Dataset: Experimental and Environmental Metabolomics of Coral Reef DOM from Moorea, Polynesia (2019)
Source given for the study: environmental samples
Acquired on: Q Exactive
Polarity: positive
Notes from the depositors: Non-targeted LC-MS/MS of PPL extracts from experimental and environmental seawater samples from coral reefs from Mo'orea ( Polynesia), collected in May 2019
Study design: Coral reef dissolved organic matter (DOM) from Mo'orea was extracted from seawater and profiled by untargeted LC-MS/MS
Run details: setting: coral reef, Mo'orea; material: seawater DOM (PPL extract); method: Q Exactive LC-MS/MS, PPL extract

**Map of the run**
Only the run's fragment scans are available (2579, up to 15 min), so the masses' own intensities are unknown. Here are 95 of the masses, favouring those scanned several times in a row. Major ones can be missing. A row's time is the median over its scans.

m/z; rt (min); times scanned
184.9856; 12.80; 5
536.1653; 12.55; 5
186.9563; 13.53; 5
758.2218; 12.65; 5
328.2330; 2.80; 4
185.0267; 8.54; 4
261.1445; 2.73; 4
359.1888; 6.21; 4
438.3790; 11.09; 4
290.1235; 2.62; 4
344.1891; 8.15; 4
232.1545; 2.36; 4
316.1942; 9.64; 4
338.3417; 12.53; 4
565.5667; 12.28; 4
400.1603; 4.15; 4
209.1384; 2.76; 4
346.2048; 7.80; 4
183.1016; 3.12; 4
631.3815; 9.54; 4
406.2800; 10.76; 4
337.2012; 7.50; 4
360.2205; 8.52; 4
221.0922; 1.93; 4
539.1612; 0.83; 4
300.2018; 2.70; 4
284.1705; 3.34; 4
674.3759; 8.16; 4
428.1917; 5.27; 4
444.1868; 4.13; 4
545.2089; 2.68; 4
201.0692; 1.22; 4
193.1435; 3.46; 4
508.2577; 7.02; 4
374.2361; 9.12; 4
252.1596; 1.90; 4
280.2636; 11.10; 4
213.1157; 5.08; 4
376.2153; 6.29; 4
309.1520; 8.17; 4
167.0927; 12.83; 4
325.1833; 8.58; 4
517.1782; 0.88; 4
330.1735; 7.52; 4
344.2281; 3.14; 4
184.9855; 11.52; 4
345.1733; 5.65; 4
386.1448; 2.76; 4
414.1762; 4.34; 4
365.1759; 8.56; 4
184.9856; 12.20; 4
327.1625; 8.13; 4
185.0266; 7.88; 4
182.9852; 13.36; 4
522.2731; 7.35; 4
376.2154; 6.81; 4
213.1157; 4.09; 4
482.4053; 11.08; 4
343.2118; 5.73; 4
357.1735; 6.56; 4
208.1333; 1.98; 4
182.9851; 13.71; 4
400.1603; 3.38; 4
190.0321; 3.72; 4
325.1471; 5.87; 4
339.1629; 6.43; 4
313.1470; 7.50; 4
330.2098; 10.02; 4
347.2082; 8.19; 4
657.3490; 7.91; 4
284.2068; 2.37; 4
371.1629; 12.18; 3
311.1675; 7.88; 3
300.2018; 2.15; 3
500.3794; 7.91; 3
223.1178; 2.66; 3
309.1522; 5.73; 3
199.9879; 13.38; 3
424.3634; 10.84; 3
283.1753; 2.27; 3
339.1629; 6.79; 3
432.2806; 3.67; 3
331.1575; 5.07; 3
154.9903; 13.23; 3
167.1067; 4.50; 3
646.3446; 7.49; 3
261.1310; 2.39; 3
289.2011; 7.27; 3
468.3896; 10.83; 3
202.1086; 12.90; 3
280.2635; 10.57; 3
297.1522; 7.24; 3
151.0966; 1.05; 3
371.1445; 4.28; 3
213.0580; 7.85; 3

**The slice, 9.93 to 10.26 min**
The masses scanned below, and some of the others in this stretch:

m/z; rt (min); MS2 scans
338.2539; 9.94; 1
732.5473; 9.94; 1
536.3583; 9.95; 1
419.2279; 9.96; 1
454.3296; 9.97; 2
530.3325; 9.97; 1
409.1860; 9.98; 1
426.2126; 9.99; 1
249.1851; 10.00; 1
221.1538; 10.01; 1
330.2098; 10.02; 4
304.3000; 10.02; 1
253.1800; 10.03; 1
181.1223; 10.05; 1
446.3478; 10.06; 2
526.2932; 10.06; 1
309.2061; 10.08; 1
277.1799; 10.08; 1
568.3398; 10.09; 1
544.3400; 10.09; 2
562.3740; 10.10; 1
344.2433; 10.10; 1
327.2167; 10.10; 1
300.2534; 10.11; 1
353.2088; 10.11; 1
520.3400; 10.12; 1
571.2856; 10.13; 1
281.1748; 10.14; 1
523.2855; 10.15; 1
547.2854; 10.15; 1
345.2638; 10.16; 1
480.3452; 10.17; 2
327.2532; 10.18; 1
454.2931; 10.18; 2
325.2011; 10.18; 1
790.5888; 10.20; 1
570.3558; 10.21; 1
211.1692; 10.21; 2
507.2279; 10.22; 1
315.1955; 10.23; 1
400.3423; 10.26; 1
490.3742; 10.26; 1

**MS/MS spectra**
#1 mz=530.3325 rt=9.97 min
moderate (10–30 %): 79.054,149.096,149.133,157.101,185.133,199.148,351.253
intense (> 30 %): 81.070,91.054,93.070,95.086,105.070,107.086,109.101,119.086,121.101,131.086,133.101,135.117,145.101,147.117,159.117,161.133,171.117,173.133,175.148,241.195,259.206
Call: Likely formula C27H44O9 ([M+NH4]+, ion C27H48NO9+). Estimated probability 0.97.
Peaks:
79.054 C6H7+
81.070 C6H9+
91.054 C7H7+
93.070 C7H9+
95.086 C7H11+
105.070 C8H9+
107.086 C8H11+
109.101 C8H13+
119.086 C9H11+
121.101 C9H13+
131.086 C10H11+
133.101 C10H13+
135.117 C10H15+
145.101 C11H13+
147.117 C11H15+
149.096 C10H13O+
149.133 C11H17+
157.101 C12H13+
159.117 C12H15+
161.133 C12H17+
171.117 C13H15+
173.133 C13H17+
175.148 C13H19+
185.133 C14H17+
199.148 C15H19+
241.195 C18H25+
259.206 C18H27O+
351.253 C21H35O4+

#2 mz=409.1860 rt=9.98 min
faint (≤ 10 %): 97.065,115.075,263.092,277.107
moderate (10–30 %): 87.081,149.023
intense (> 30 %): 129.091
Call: Likely formula C21H28O8 ([M+H]+, ion C21H29O8+). Estimated probability 0.87.
Ranked candidates for C21H28O8 [M+H]+:
0.10 COC(=O)CCCCCOC(=O)c1ccccc1C(=O)OCCCCCC(=O)O (in silico)
0.90 none of these
Peaks:
87.081 C5H11O+
97.065 C6H9O+
129.091 C7H13O2+
149.023 C8H5O3+
263.092 C14H15O5+

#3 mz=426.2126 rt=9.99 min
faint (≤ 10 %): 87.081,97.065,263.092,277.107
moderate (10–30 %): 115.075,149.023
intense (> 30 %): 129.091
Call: Elutes with scan 2, and the two masses fit one molecule, C21H28O8, as [M+H]+ there and [M+NH4]+ here. That would make the ion C21H32NO8+.
Peaks:
87.081 C5H11O+
97.065 C6H9O+
115.075 C6H11O2+
129.091 C7H13O2+
149.023 C8H5O3+
263.092 C14H15O5+
277.107 C15H17O5+

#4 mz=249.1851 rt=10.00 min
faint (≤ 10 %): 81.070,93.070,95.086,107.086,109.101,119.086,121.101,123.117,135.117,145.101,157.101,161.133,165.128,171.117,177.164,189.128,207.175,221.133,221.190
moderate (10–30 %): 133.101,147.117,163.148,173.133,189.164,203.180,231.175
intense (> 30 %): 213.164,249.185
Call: Ion formula C16H25O2+; adduct and structure open. Estimated probability 1.00.
Peaks:
81.070 C6H9+
93.070 C7H9+
95.086 C7H11+
107.086 C8H11+
109.101 C8H13+
119.086 C9H11+
121.101 C9H13+
123.117 C9H15+
133.101 C10H13+
135.117 C10H15+
145.101 C11H13+
147.117 C11H15+
161.133 C12H17+
163.148 C12H19+
165.128 C11H17O+
171.117 C13H15+
173.133 C13H17+
177.164 C13H21+
189.128 C13H17O+
189.164 C14H21+
203.180 C15H23+
207.175 C14H23O+
213.164 C16H21+
221.190 C15H25O+
231.175 C16H23O+
249.185 C16H25O2+ precursor

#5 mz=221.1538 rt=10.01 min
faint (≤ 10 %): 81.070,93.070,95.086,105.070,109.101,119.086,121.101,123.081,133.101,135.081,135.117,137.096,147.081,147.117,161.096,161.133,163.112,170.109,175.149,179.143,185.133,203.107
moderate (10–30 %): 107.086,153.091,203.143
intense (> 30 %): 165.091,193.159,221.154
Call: Ion formula C14H21O2+; adduct and structure open. Estimated probability 1.00.
Peaks:
81.070 C6H9+
93.070 C7H9+
95.086 C7H11+
105.070 C8H9+
107.086 C8H11+
109.101 C8H13+
119.086 C9H11+
121.101 C9H13+
123.081 C8H11O+
133.101 C10H13+
135.081 C9H11O+
135.117 C10H15+
137.096 C9H13O+
147.081 C10H11O+
147.117 C11H15+
153.091 C9H13O2+
161.096 C11H13O+
161.133 C12H17+
163.112 C11H15O+
165.091 C10H13O2+
175.149 C13H19+
179.143 C12H19O+
185.133 C14H17+
193.159 C13H21O+
203.143 C14H19O+
221.154 C14H21O2+ precursor

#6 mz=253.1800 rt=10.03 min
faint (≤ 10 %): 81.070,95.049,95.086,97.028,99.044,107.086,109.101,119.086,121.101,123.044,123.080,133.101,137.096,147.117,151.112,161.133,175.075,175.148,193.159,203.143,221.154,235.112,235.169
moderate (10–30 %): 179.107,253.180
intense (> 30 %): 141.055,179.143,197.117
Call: Likely formula C15H24O3 ([M+H]+, ion C15H25O3+). Estimated probability 0.94.
Peaks:
95.049 C6H7O+
95.086 C7H11+
97.028 C5H5O2+
119.086 C9H11+
123.044 C7H7O2+
141.055 C7H9O3+
151.112 C10H15O+
161.133 C12H17+
175.148 C13H19+
179.107 C11H15O2+
179.143 C12H19O+
193.159 C13H21O+
197.117 C11H17O3+
221.154 C14H21O2+
253.180 C15H25O3+ precursor

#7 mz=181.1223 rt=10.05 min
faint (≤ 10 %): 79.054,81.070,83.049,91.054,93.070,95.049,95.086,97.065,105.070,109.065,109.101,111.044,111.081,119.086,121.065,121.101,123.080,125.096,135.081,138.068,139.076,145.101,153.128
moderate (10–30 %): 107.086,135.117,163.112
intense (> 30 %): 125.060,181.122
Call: Ion formula C11H17O2+; adduct and structure open. Estimated probability 1.00.
Peaks:
79.054 C6H7+
81.070 C6H9+
83.049 C5H7O+
91.054 C7H7+
93.070 C7H9+
95.086 C7H11+
97.065 C6H9O+
107.086 C8H11+
109.101 C8H13+
111.044 C6H7O2+
111.081 C7H11O+
119.086 C9H11+
121.065 C8H9O+
121.101 C9H13+
125.060 C7H9O2+
135.081 C9H11O+
135.117 C10H15+
139.076 C8H11O2+
145.101 C11H13+
153.128 C10H17O+
163.112 C11H15O+
181.122 C11H17O2+ precursor

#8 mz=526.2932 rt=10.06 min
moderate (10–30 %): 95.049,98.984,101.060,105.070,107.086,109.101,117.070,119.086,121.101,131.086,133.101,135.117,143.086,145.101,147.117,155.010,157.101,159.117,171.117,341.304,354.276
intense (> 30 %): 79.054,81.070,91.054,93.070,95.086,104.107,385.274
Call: Ion formula C27H45NO7P+; adduct and structure open. Estimated probability 1.00.
Peaks:
79.054 C6H7+
81.070 C6H9+
91.054 C7H7+
93.070 C7H9+
95.049 C6H7O+
95.086 C7H11+
98.984 H4O4P+
101.060 C5H9O2+
104.107 C5H14NO+
105.070 C8H9+
107.086 C8H11+
109.101 C8H13+
117.070 C9H9+
119.086 C9H11+
121.101 C9H13+
131.086 C10H11+
133.101 C10H13+
135.117 C10H15+
143.086 C11H11+
145.101 C11H13+
147.117 C11H15+
155.010 C3H8O5P+
157.101 C12H13+
159.117 C12H15+
171.117 C13H15+
341.304 C21H41O3+
385.274 C25H37O3+

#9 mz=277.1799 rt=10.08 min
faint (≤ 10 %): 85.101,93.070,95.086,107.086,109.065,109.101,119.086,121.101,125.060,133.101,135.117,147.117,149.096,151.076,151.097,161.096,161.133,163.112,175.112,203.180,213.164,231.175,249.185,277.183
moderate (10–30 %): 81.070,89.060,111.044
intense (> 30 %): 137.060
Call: Ion formula C17H25O3+; adduct and structure open. Estimated probability 1.00.
Peaks:
81.070 C6H9+
109.065 C7H9O+
111.044 C6H7O2+
135.117 C10H15+
137.060 C8H9O2+
147.117 C11H15+
161.096 C11H13O+
175.112 C12H15O+
203.180 C15H23+
231.175 C16H23O+
249.185 C16H25O2+
277.183 C17H25O3+ precursor

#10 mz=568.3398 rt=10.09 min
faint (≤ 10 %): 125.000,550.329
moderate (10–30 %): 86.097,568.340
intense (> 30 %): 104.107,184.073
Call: Level 3: LPC 22:6 | C30H50NO7P | [M+H]+.
Peaks:
86.097 C5H12N+
104.107 C5H14NO+
125.000 C2H6O4P+
184.073 C5H15NO4P+
550.329 C30H49NO6P+
568.340 C30H51NO7P+ precursor

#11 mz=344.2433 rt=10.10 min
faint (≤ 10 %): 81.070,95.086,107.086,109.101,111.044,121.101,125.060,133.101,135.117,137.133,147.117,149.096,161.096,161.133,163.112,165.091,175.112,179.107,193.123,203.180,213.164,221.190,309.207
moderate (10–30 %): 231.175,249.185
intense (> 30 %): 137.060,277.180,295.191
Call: Ion formula C18H34NO5+; adduct and structure open. Estimated probability 1.00.
Peaks:
81.070 C6H9+
111.044 C6H7O2+
135.117 C10H15+
137.060 C8H9O2+
147.117 C11H15+
161.096 C11H13O+
175.112 C12H15O+
203.180 C15H23+
231.175 C16H23O+
249.185 C16H25O2+
277.180 C17H25O3+
295.191 C17H27O4+
309.207 C18H29O4+

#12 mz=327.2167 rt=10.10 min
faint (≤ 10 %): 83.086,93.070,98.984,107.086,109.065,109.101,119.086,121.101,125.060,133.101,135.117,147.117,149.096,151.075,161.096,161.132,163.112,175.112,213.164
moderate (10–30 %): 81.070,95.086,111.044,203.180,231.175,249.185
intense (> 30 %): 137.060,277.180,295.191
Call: Ion formula C18H31O5+; adduct and structure open. Estimated probability 0.98.
Peaks:
81.070 C6H9+
83.086 C6H11+
93.070 C7H9+
95.086 C7H11+
107.086 C8H11+
109.065 C7H9O+
109.101 C8H13+
111.044 C6H7O2+
119.086 C9H11+
121.101 C9H13+
125.060 C7H9O2+
133.101 C10H13+
135.117 C10H15+
137.060 C8H9O2+
147.117 C11H15+
149.096 C10H13O+
151.075 C9H11O2+
161.096 C11H13O+
161.132 C12H17+
163.112 C11H15O+
175.112 C12H15O+
203.180 C15H23+
213.164 C16H21+
231.175 C16H23O+
249.185 C16H25O2+
277.180 C17H25O3+
295.191 C17H27O4+

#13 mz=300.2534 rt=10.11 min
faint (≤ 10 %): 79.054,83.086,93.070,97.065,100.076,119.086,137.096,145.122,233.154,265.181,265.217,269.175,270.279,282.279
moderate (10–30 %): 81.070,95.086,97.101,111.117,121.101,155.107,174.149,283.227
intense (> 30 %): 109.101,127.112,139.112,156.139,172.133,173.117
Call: Ion formula C17H34NO3+; adduct and structure open. Estimated probability 0.99.
Peaks:
81.070 C6H9+
83.086 C6H11+
93.070 C7H9+
95.086 C7H11+
97.065 C6H9O+
97.101 C7H13+
100.076 C5H10NO+
109.101 C8H13+
111.117 C8H15+
119.086 C9H11+
121.101 C9H13+
127.112 C8H15O+
137.096 C9H13O+
139.112 C9H15O+
155.107 C9H15O2+
156.139 C9H18NO+
172.133 C9H18NO2+
173.117 C9H17O3+
174.149 C9H20NO2+
265.217 C17H29O2+
283.227 C17H31O3+

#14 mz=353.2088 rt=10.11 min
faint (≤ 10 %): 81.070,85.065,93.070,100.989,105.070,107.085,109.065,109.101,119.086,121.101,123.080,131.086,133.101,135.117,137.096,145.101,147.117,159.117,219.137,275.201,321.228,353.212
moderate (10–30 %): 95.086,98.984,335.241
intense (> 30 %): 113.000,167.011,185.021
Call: By mass alone: 147.117 C11H15+, 135.117 C10H15+, 133.101 C10H13+, 131.086 C10H11+, 121.101 C9H13+, 119.086 C9H11+, 109.101 C8H13+, 107.085 C8H11+, 105.070 C8H9+, 95.086 C7H11+, 93.070 C7H9+, 85.065 C5H9O+, 81.070 C6H9+. Candidate ion formulas, none certain: C16H34O6P+, score 0.44; C21H30NaO3+, score 0.11.

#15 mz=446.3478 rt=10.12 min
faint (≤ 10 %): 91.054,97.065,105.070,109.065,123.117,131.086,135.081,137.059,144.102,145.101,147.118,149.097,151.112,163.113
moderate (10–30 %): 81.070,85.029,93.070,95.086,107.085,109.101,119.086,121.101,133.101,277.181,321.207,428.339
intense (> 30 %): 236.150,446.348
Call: [M+H]+ of LDGTS 14:0, C24H47NO6 (rule-based lipid annotation).
Peaks:
81.070 C6H9+
85.029 C4H5O2+
91.054 C7H7+
93.070 C7H9+
95.086 C7H11+
97.065 C6H9O+
105.070 C8H9+
107.085 C8H11+
109.065 C7H9O+
109.101 C8H13+
119.086 C9H11+
121.101 C9H13+
123.117 C9H15+
131.086 C10H11+
133.101 C10H13+
135.081 C9H11O+
137.059 C8H9O2+
144.102 C7H14NO2+
145.101 C11H13+
147.118 C11H15+
149.097 C10H13O+
151.112 C10H15O+
163.113 C11H15O+
236.150 C10H22NO5+
446.348 C24H48NO6+ precursor

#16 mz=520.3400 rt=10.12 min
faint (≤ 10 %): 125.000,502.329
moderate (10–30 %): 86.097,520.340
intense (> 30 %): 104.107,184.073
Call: [M+H]+ of LPC 18:2, C26H50NO7P (rule-based lipid annotation).
Peaks:
86.097 C5H12N+
104.107 C5H14NO+
125.000 C2H6O4P+
184.073 C5H15NO4P+
502.329 C26H49NO6P+
520.340 C26H51NO7P+ precursor

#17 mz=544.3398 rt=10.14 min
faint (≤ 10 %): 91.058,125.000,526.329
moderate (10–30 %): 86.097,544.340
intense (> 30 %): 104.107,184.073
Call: Lipid: LPC 20:4 (C28H50NO7P, [M+H]+).
Peaks:
86.097 C5H12N+
104.107 C5H14NO+
125.000 C2H6O4P+
184.073 C5H15NO4P+
526.329 C28H49NO6P+
544.340 C28H51NO7P+ precursor

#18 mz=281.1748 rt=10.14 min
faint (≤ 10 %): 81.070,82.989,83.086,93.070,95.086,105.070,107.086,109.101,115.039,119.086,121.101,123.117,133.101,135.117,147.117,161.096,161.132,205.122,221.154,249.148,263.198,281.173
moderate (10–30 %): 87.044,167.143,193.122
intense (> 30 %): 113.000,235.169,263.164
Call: Likely formula C16H24O4 ([M+H]+, ion C16H25O4+). Estimated probability 0.92.
Peaks:
81.070 C6H9+
87.044 C4H7O2+
95.086 C7H11+
107.086 C8H11+
109.101 C8H13+
115.039 C5H7O3+
133.101 C10H13+
161.096 C11H13O+
167.143 C11H19O+
193.122 C12H17O2+
205.122 C13H17O2+
235.169 C15H23O2+
249.148 C15H21O3+
263.164 C16H23O3+
281.173 C16H25O4+ precursor

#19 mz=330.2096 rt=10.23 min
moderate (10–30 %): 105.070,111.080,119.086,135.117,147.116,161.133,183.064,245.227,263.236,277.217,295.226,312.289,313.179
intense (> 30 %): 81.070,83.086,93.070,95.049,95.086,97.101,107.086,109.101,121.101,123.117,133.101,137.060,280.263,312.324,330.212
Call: By mass alone: 135.117 C10H15+, 123.117 C9H15+, 121.101 C9H13+, 119.086 C9H11+, 109.101 C8H13+, 107.086 C8H11+, 105.070 C8H9+, 97.101 C7H13+, 95.086 C7H11+, 95.049 C6H7O+, 93.070 C7H9+, 83.086 C6H11+, 81.070 C6H9+.

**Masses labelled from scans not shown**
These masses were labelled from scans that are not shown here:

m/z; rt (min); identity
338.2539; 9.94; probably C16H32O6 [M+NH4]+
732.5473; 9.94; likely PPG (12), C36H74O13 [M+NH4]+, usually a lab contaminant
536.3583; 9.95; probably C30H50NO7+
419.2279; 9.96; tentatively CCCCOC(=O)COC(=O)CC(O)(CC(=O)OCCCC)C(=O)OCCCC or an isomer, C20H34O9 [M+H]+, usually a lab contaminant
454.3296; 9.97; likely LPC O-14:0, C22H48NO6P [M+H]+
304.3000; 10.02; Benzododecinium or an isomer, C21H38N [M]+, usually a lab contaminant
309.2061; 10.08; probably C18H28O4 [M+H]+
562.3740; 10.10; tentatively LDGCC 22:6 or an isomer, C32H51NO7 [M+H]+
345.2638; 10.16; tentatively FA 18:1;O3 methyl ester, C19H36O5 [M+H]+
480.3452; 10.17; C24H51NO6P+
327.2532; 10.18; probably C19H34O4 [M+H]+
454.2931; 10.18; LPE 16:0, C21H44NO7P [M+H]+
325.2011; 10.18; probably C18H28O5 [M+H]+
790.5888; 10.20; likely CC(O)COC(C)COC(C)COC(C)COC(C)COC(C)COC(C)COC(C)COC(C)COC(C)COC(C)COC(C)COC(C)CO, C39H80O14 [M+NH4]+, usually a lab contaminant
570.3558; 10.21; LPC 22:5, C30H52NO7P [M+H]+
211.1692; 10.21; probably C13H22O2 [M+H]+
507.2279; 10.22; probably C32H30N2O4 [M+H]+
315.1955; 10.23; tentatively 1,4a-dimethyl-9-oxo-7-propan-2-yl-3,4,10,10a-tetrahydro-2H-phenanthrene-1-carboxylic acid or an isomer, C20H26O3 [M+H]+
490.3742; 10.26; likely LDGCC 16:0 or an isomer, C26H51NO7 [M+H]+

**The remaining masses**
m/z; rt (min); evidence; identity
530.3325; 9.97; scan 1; probably C27H44O9 [M+NH4]+
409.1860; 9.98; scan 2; probably C21H28O8 [M+H]+
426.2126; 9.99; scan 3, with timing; probably [M+NH4]+ of the molecule that gives 409.1860 (C21H28O8)
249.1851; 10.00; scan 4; C16H25O2+
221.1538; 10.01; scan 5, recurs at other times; C14H21O2+ (perhaps background, or a peak's tail)
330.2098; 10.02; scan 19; unknown
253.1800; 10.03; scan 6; probably C15H24O3 [M+H]+
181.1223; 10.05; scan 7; C11H17O2+
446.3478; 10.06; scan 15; LDGTS 14:0, C24H47NO6 [M+H]+
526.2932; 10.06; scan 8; C27H45NO7P+
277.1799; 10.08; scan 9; C17H25O3+
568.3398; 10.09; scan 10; LPC 22:6, C30H50NO7P [M+H]+
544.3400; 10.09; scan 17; LPC 20:4, C28H50NO7P [M+H]+
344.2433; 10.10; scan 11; C18H34NO5+
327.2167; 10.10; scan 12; C18H31O5+
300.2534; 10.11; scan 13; C17H34NO3+
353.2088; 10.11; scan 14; unknown
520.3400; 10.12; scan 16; LPC 18:2, C26H50NO7P [M+H]+
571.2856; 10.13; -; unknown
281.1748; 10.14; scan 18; probably C16H24O4 [M+H]+
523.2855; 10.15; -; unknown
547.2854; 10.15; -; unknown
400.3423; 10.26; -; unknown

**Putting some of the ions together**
- At 9.98 min, 2 masses probably come from one molecule, C21H28O8: 409.1860 [M+H]+ and 426.2126 [M+NH4]+.